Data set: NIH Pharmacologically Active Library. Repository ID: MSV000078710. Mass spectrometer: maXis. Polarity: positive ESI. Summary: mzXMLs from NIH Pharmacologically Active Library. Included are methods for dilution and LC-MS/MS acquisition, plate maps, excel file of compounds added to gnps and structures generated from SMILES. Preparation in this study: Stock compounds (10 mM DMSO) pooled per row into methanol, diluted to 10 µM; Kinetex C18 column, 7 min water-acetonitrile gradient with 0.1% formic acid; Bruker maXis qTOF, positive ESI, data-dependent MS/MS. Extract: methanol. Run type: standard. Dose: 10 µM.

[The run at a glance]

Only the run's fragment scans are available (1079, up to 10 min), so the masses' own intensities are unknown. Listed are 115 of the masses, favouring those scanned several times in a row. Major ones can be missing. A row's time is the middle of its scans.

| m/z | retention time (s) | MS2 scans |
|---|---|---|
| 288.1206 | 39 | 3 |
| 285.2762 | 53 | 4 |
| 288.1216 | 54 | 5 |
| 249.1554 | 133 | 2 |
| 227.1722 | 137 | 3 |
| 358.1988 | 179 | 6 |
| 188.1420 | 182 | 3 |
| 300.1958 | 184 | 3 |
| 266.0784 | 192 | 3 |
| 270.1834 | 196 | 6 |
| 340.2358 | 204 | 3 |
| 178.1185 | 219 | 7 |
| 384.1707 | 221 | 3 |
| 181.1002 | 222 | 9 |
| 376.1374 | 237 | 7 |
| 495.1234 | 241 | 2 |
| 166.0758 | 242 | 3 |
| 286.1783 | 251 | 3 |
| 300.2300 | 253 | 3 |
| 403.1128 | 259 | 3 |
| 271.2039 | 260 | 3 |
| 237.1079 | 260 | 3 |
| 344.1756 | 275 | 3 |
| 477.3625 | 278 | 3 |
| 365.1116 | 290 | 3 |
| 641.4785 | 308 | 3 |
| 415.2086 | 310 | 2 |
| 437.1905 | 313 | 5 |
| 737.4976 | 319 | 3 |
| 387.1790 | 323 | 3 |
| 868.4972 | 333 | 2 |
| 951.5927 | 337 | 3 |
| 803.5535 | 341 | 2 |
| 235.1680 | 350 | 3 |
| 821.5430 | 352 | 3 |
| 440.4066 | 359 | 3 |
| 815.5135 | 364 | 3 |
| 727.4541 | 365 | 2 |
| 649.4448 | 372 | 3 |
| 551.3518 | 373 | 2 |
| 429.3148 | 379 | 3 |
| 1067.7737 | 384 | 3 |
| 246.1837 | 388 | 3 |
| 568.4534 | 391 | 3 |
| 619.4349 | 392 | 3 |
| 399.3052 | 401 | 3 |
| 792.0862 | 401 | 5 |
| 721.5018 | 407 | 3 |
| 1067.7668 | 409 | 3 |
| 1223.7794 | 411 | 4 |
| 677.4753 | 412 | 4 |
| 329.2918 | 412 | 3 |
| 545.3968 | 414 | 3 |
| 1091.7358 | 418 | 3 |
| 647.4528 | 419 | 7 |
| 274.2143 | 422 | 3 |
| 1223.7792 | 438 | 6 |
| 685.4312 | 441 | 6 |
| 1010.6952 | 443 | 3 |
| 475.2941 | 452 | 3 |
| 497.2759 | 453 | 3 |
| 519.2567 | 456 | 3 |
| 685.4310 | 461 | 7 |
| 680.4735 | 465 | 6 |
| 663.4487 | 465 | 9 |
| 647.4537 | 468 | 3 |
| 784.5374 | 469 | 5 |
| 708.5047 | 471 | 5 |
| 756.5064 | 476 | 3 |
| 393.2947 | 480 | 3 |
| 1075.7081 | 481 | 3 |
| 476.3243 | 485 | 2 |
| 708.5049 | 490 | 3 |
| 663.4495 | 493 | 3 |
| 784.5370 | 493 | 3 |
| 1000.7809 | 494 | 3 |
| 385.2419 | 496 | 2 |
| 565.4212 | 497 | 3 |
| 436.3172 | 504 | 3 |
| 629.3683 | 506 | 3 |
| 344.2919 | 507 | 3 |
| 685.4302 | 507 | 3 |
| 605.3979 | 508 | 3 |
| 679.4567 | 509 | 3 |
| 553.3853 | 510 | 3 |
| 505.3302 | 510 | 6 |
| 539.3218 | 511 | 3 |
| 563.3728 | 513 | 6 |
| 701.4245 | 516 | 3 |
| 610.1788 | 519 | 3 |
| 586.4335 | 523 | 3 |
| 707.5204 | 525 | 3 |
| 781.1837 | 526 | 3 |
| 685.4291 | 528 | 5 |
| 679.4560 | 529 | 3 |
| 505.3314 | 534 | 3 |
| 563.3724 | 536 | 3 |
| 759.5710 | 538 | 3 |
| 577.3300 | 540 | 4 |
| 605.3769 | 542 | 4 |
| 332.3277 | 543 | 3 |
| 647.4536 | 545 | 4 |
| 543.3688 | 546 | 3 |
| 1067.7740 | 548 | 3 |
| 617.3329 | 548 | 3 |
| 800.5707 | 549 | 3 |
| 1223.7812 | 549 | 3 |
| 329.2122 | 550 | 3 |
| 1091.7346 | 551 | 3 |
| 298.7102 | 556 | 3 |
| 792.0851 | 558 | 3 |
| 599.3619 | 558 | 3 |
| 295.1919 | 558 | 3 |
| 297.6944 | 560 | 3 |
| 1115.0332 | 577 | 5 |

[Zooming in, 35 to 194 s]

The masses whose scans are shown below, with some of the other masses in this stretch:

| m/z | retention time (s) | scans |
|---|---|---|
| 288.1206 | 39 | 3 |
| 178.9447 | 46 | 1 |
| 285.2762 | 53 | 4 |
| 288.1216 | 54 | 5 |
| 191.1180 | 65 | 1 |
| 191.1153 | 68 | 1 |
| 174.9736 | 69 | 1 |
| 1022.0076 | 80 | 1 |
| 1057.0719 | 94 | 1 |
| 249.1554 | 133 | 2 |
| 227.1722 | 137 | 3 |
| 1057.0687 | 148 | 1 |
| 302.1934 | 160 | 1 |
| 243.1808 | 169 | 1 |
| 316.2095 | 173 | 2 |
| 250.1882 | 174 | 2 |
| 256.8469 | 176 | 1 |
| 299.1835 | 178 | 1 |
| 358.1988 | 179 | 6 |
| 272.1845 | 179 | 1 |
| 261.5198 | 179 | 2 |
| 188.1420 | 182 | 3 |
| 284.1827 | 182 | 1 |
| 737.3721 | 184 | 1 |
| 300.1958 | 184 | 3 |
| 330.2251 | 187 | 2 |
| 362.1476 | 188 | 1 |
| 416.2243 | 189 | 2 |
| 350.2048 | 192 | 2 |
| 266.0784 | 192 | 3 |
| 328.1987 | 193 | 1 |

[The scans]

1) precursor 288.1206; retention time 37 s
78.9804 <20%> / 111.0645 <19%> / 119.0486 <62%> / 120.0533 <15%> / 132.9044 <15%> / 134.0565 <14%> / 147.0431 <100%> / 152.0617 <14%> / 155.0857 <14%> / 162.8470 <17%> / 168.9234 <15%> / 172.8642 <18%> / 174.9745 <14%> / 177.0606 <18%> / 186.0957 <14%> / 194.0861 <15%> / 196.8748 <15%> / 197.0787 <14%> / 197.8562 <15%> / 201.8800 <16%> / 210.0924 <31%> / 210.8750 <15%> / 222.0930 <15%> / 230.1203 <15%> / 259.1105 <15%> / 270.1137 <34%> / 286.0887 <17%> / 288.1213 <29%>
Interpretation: Tentatively Lycorine, OC1C=C2CCN3Cc4cc5c(cc4C(C1O)C23)OCO5 (C16H17NO4, [M+H]+).

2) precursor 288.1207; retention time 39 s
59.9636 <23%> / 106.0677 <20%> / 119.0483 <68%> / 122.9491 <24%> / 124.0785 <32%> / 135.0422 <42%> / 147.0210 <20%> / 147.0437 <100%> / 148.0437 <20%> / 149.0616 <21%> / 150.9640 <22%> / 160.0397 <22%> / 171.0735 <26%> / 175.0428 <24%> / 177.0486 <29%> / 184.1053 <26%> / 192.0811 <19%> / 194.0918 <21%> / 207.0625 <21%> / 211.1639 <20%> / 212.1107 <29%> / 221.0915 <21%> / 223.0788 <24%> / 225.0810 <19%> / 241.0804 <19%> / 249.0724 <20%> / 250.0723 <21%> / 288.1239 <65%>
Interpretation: Tentatively Lycorine, OC1C=C2CCN3Cc4cc5c(cc4C(C1O)C23)OCO5 (C16H17NO4, [M+H]+). Much of the strong signal is not assigned to this ion.

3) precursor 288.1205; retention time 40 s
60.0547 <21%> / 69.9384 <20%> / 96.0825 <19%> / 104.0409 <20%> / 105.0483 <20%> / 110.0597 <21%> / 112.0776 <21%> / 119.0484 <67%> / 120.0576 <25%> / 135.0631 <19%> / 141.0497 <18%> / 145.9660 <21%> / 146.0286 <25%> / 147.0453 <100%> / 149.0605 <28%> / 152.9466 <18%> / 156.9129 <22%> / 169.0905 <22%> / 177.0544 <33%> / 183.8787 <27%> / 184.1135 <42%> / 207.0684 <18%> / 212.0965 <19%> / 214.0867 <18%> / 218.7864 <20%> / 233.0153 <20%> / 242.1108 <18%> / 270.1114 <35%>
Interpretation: Tentatively Lycorine, OC1C=C2CCN3Cc4cc5c(cc4C(C1O)C23)OCO5 (C16H17NO4, [M+H]+).

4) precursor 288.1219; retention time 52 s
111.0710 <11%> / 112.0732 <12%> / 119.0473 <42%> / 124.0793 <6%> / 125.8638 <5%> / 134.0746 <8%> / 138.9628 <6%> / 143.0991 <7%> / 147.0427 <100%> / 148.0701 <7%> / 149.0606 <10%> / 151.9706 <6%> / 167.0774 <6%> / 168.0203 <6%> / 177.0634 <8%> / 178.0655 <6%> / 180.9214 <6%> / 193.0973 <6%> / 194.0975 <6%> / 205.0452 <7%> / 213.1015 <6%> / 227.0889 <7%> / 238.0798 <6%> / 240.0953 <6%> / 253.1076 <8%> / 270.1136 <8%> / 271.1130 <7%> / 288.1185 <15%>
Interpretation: The ion is C16H18NO4+.
Annotated peaks: 119.0473 C8H7O+ | 147.0427 C9H7O2+ | 149.0606 C9H9O2+ | 178.0655 C13H8N+ | 194.0975 C14H12N+ (C2H6O4 lost) | 270.1136 C16H16NO3+ (H2O lost)

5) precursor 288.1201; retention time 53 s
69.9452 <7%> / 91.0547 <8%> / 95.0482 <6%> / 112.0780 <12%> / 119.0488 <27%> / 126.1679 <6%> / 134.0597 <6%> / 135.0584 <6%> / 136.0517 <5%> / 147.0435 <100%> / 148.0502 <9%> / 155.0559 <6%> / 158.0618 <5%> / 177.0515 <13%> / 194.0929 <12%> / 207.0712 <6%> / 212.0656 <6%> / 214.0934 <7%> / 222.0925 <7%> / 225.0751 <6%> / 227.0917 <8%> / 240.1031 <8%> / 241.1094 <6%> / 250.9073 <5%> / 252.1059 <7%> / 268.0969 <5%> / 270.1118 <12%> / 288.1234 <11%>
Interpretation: Tentatively Lycorine, OC1C=C2CCN3Cc4cc5c(cc4C(C1O)C23)OCO5 (C16H17NO4, [M+H]+).
Annotated peaks: 91.0547 C7H7+ | 95.0482 C6H7O+ | 119.0488 C8H7O+ | 134.0597 C8H8NO+ | 147.0435 C9H7O2+ | 222.0925 C15H12NO+ | 240.1031 C15H14NO2+ (CH4O2 lost) | 270.1118 C16H16NO3+ (H2O lost) | 288.1234 precursor
Candidates for C16H17NO4 [M+H]+, with the chance of each: Lycorine, OC1C=C2CCN3Cc4cc5c(cc4C(C1O)C23)OCO5, p=58% | something else, p=42%

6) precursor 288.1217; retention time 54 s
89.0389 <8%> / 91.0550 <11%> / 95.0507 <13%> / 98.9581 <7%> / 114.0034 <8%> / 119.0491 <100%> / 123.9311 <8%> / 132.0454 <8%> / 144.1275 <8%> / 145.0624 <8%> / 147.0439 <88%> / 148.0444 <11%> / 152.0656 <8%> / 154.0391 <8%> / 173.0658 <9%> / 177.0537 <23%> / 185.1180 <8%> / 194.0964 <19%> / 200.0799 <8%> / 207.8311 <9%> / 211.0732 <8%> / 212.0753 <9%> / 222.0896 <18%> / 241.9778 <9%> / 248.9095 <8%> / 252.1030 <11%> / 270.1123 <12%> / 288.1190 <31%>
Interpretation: Tentatively Lycorine, OC1C=C2CCN3Cc4cc5c(cc4C(C1O)C23)OCO5 (C16H17NO4, [M+H]+).
Annotated peaks: 89.0389 C7H5+ | 91.0550 C7H7+ | 95.0507 C6H7O+ | 119.0491 C8H7O+ | 132.0454 C8H6NO+ | 147.0439 C9H7O2+ | 177.0537 C10H9O3+ | 194.0964 C14H12N+ (C2H6O4 lost) | 211.0732 C14H11O2+ (C2H7NO2 lost) | 222.0896 C15H12NO+ | 252.1030 C16H14NO2+ (2 H2O lost) | 270.1123 C16H16NO3+ (H2O lost) | 288.1190 precursor
Candidates for C16H17NO4 [M+H]+, with the chance of each: Lycorine, OC1C=C2CCN3Cc4cc5c(cc4C(C1O)C23)OCO5, p=58% | something else, p=42%

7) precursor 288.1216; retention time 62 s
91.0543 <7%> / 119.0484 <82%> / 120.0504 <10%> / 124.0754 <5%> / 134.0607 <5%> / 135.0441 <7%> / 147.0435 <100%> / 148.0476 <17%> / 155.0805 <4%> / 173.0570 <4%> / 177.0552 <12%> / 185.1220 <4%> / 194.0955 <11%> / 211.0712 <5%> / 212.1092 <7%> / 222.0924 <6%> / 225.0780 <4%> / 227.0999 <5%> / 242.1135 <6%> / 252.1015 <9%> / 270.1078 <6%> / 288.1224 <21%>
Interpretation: C16H18NO4+; most likely C16H17NO4 as [M+H]+. No structure assigned.
Annotated peaks: 91.0543 C7H7+ | 119.0484 C8H7O+ | 124.0754 C7H10NO+ | 134.0607 C8H8NO+ | 135.0441 C8H7O2+ | 147.0435 C9H7O2+ | 177.0552 C10H9O3+ | 194.0955 C14H12N+ (C2H6O4 lost) | 222.0924 C15H12NO+ | 252.1015 C16H14NO2+ (2 H2O lost) | 288.1224 precursor

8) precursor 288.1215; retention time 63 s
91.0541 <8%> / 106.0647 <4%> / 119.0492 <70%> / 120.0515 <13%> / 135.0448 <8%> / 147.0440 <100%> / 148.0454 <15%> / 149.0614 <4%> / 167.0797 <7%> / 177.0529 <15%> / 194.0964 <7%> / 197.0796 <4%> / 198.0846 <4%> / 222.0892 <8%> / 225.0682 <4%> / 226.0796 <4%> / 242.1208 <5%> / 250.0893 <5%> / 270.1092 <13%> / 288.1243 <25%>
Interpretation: C16H18NO4+; most likely C16H17NO4 as [M+H]+. No structure assigned.
Annotated peaks: 91.0541 C7H7+ | 106.0647 C7H8N+ | 119.0492 C8H7O+ | 135.0448 C8H7O2+ | 147.0440 C9H7O2+ | 177.0529 C10H9O3+ | 194.0964 C14H12N+ (C2H6O4 lost) | 197.0796 C10H13O4+ (C6H5N lost) | 222.0892 C15H12NO+ | 270.1092 C16H16NO3+ (H2O lost) | 288.1243 precursor

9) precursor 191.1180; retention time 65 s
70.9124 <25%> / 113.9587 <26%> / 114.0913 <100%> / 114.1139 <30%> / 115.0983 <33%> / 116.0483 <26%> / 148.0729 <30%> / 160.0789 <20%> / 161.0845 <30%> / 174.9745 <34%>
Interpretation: The ion is C11H15N2O+. A better scan would help confirm this.

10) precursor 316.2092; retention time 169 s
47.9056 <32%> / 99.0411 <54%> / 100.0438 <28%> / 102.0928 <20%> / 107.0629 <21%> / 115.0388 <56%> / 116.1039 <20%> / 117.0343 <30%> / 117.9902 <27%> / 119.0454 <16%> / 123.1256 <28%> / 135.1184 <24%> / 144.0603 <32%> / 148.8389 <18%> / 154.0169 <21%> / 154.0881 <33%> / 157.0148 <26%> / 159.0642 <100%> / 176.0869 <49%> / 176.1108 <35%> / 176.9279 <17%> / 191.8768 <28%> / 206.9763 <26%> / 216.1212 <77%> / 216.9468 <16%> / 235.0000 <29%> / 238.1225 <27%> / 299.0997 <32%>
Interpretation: C16H30NO5+; most likely C16H29NO5 as [M+H]+. No structure assigned. Much of the strong signal is not assigned to this ion.

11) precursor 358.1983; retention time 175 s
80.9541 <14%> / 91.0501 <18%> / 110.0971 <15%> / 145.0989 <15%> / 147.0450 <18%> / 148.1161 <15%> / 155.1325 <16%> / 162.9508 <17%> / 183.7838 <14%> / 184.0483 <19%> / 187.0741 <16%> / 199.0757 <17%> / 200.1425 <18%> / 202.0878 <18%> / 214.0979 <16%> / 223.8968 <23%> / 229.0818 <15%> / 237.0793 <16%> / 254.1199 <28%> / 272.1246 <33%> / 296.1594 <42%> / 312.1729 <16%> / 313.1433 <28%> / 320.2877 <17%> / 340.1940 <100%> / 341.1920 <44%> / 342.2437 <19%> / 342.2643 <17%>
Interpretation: Tentative composition C21H28NO4+. Much of the strong signal is not assigned to this ion.

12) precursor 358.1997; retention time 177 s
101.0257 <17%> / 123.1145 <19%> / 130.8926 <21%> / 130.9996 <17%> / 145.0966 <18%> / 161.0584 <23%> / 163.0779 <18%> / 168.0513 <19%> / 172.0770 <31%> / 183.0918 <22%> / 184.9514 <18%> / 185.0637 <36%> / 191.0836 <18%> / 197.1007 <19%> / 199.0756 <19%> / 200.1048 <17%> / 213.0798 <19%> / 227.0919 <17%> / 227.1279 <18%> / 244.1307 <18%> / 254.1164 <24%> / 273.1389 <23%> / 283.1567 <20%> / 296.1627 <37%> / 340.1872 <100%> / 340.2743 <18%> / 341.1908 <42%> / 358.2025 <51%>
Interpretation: The ion is C21H28NO4+. A better scan would help confirm this. Much of the strong signal is not assigned to this ion.

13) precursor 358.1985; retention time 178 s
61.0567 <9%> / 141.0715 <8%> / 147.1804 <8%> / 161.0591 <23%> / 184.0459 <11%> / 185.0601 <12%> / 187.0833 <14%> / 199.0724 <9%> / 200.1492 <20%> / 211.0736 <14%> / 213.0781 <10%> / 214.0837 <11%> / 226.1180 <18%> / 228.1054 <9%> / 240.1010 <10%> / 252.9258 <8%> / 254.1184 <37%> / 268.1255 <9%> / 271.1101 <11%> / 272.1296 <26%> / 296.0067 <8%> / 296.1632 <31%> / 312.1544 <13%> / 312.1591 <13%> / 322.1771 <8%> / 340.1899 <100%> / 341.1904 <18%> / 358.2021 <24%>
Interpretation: Tentative composition C21H28NO4+. Class: Phenanthrenes and derivatives.
Annotated peaks: 161.0591 C10H9O2+ | 185.0601 C12H9O2+ | 211.0736 C14H11O2+ | 214.0837 C13H12NO2+ | 240.1010 C15H14NO2+ | 254.1184 C16H16NO2+ | 272.1296 C16H18NO3+ (C5H10O lost) | 296.1632 C19H22NO2+ (C2H6O2 lost) | 312.1591 C19H22NO3+ (C2H6O lost) | 322.1771 C21H24NO2+ (2 H2O lost) | 340.1899 C21H26NO3+ (H2O lost) | 358.2021 precursor

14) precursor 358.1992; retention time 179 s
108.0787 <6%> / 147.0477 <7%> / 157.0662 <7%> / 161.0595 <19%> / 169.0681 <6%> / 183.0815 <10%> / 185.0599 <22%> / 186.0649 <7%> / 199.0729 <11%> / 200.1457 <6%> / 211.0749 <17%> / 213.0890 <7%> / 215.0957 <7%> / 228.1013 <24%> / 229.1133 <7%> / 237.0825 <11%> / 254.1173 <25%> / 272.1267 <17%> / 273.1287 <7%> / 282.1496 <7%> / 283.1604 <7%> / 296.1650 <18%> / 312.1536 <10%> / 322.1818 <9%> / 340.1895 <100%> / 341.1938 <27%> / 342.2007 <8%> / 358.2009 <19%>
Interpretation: The ion is C21H28NO4+.
Annotated peaks: 108.0787 C7H10N+ | 157.0662 C11H9O+ | 161.0595 C10H9O2+ | 183.0815 C13H11O+ | 185.0599 C12H9O2+ | 199.0729 C13H11O2+ | 211.0749 C14H11O2+ | 213.0890 C14H13O2+ | 228.1013 C14H14NO2+ | 254.1173 C16H16NO2+ | 272.1267 C16H18NO3+ (C5H10O lost) | 282.1496 C18H20NO2+ (C3H8O2 lost) | 296.1650 C19H22NO2+ (C2H6O2 lost) | 322.1818 C21H24NO2+ (2 H2O lost) | 340.1895 C21H26NO3+ (H2O lost) | 358.2009 precursor

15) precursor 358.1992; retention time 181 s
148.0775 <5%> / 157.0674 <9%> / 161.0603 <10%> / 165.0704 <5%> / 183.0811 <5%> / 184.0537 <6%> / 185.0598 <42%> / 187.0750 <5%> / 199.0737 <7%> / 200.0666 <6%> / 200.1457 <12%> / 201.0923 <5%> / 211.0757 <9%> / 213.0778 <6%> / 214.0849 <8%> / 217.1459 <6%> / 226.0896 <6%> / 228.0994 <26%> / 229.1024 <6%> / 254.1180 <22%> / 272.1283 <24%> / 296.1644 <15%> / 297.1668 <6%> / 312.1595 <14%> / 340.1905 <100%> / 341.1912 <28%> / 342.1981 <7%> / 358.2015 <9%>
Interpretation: The ion is C21H28NO4+.
Annotated peaks: 161.0603 C10H9O2+ | 165.0704 C13H9+ | 183.0811 C13H11O+ | 185.0598 C12H9O2+ | 187.0750 C12H11O2+ | 199.0737 C13H11O2+ | 201.0923 C13H13O2+ | 211.0757 C14H11O2+ | 214.0849 C13H12NO2+ | 228.0994 C14H14NO2+ | 254.1180 C16H16NO2+ | 272.1283 C16H18NO3+ (C5H10O lost) | 296.1644 C19H22NO2+ (C2H6O2 lost) | 312.1595 C19H22NO3+ (C2H6O lost) | 340.1905 C21H26NO3+ (H2O lost) | 358.2015 precursor

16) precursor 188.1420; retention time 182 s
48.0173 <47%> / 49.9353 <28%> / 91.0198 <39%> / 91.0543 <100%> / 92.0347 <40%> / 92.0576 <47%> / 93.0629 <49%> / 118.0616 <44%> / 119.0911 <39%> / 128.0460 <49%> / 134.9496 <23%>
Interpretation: The ion is C13H18N+. A better scan would help confirm this. Much of the strong signal is not assigned to this ion.

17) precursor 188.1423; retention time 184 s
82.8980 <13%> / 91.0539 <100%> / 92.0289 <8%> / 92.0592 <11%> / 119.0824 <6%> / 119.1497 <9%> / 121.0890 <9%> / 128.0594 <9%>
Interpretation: The ion is C13H18N+. Class: Benzene and substituted derivatives.
Annotated peaks: 91.0539 C7H7+ (C6H11N lost)

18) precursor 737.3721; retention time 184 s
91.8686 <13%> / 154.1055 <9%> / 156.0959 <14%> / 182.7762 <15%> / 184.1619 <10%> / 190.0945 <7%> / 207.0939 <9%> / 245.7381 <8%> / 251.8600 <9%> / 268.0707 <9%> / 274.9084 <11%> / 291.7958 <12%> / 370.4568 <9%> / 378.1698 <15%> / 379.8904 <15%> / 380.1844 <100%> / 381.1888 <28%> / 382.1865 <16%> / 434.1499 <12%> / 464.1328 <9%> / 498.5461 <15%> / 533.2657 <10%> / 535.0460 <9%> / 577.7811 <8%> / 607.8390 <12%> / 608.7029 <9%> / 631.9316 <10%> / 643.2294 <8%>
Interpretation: Tentatively Nalbuphine, Oc1ccc2c3c1OC1C(O)CCC4(O)C(C2)N(CC2CCC2)CCC314 (C21H27NO4, [2M+Na]+). Another ion of the same compound would help confirm this.
Annotated peaks: 268.0707 C17H11NNaO+

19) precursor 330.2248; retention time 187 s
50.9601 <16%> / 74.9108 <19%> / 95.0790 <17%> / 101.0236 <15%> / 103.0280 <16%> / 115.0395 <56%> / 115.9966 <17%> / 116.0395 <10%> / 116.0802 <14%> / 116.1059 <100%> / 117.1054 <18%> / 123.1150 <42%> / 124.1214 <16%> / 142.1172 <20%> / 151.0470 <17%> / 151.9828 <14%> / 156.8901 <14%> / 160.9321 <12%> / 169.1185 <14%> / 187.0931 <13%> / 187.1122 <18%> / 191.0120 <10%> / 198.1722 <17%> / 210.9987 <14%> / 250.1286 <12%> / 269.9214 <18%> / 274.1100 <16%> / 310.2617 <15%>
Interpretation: Tentative composition C17H32NO5+. A better scan would help confirm this. Much of the strong signal is not assigned to this ion.

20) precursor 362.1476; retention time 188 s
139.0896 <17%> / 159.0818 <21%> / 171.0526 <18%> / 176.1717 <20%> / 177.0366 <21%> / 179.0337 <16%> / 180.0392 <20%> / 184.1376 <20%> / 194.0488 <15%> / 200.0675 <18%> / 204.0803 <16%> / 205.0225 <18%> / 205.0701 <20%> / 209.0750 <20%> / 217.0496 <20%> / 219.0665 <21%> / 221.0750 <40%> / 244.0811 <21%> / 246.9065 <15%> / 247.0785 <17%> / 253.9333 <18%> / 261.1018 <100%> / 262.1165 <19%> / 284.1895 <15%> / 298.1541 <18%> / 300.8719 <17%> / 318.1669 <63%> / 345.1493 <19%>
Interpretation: Tentatively Levofloxacin, CC1COc2c(N3CCN(C)CC3)c(F)cc3c(=O)c(C(=O)O)cn1c23 (C18H20FN3O4, [M+H]+). Class: Quinolines and derivatives.
Annotated peaks: 139.0896 C9H12F+ | 179.0337 C9H7O4+ | 200.0675 C7H10N3O4+ | 205.0225 C9H5N2O4+ | 209.0750 C15H10F+ | 217.0496 C12H9O4+ | 219.0665 C12H11O4+ | 221.0750 C16H10F+
Candidates for C18H20FN3O4 [M+H]+, with the chance of each: Levofloxacin, CC1COc2c(N3CCN(C)CC3)c(F)cc3c(=O)c(C(=O)O)cn1c23, p=58% | COc1c(N2CCNCC2)c(F)cc2c(=O)c(C(=O)O)cn(C3CC3)c12, p=4% | something else, p=38%

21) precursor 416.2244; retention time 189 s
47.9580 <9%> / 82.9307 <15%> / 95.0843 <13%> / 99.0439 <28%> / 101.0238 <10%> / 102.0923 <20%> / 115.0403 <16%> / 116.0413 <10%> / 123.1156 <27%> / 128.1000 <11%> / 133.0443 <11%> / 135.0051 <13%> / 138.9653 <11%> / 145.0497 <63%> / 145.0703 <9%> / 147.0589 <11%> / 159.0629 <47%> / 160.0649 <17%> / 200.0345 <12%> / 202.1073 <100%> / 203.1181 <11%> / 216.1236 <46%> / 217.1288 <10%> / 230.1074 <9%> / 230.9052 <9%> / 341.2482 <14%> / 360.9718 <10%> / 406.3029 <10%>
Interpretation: C20H34NO8+; most likely C20H33NO8 as [M+H]+. No structure assigned. A better scan would help confirm this.
Annotated peaks: 95.0843 C7H11+ | 99.0439 C5H7O2+ | 101.0238 C4H5O3+ | 102.0923 C5H12NO+ | 115.0403 C5H7O3+ | 123.1156 C9H15+ | 145.0497 C6H9O4+ | 159.0629 C7H11O4+ | 200.0345 C11H6NO3+ | 202.1073 C9H16NO4+ | 216.1236 C10H18NO4+
Candidates for C20H33NO8 [M+H]+, with the chance of each: COC(=O)CCC(=O)OCCN1C(C)(C)CC(OC(=O)CCC(=O)O)CC1(C)C (in silico), p=14% | something else, p=86%

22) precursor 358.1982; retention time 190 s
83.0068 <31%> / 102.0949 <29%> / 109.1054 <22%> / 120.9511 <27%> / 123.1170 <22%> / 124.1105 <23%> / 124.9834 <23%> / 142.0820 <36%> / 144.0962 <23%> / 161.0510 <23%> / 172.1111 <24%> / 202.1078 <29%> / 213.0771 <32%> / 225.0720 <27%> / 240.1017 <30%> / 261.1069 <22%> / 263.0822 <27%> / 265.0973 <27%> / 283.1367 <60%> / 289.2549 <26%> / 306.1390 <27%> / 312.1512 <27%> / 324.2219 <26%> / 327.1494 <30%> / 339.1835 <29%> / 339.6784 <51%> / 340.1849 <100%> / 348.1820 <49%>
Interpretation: Tentative composition C21H28NO4+. Much of the strong signal is not assigned to this ion.

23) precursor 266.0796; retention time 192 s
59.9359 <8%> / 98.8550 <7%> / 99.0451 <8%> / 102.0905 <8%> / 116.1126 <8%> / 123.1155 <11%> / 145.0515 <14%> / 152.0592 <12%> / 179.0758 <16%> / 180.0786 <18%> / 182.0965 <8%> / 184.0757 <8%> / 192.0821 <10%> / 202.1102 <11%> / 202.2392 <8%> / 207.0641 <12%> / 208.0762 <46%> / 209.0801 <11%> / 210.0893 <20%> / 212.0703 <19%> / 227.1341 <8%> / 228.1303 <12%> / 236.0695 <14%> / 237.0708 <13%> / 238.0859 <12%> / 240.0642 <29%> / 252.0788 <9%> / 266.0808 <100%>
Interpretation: The ion is C16H12NO3+.
Annotated peaks: 180.0786 C13H10N+ (C3H2O3 lost) | 182.0965 C13H12N+ (C3O3 lost) | 184.0757 C12H10NO+ (C4H2O2 lost) | 192.0821 C14H10N+ (C2H2O3 lost) | 208.0762 C14H10NO+ (C2H2O2 lost) | 210.0893 C14H12NO+ (C2O2 lost) | 212.0703 C13H10NO2+ (C3H2O lost) | 236.0695 C15H10NO2+ (CH2O lost) | 238.0859 C15H12NO2+ (CO lost) | 240.0642 C14H10NO3+ (C2H2 lost) | 266.0808 precursor

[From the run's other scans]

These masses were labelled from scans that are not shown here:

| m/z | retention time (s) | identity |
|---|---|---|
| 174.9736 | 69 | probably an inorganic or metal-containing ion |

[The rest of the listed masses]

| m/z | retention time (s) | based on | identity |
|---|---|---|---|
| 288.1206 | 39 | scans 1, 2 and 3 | tentatively Lycorine, C16H17NO4 [M+H]+ |
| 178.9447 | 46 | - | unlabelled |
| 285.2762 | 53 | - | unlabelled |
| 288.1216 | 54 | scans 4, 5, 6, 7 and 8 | tentatively Lycorine, C16H17NO4 [M+H]+ |
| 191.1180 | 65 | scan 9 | probably C11H15N2O+ |
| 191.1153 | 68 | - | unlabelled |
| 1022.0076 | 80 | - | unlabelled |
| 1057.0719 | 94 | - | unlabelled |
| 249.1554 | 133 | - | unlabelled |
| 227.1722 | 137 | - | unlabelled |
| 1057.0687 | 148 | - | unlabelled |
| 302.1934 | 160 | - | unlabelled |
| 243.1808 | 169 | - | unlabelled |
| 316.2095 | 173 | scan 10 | probably C16H29NO5 [M+H]+ (the spectrum may be mixed) |
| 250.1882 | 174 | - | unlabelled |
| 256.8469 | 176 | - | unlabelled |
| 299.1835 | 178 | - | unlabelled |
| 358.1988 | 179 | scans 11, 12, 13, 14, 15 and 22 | tentatively C21H28NO4+ (the spectrum may be mixed) |
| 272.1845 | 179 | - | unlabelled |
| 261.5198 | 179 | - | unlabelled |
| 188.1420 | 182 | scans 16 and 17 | probably C13H18N+ (the spectrum may be mixed) |
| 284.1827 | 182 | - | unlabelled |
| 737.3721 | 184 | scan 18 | tentatively Nalbuphine, C21H27NO4 [2M+Na]+ |
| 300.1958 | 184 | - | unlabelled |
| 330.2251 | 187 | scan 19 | tentatively C17H32NO5+ (the spectrum may be mixed) |
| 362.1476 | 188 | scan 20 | tentatively Levofloxacin, C18H20FN3O4 [M+H]+ |
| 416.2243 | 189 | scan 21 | probably C20H33NO8 [M+H]+ |
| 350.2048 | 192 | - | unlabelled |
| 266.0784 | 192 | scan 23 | C16H12NO3+ |
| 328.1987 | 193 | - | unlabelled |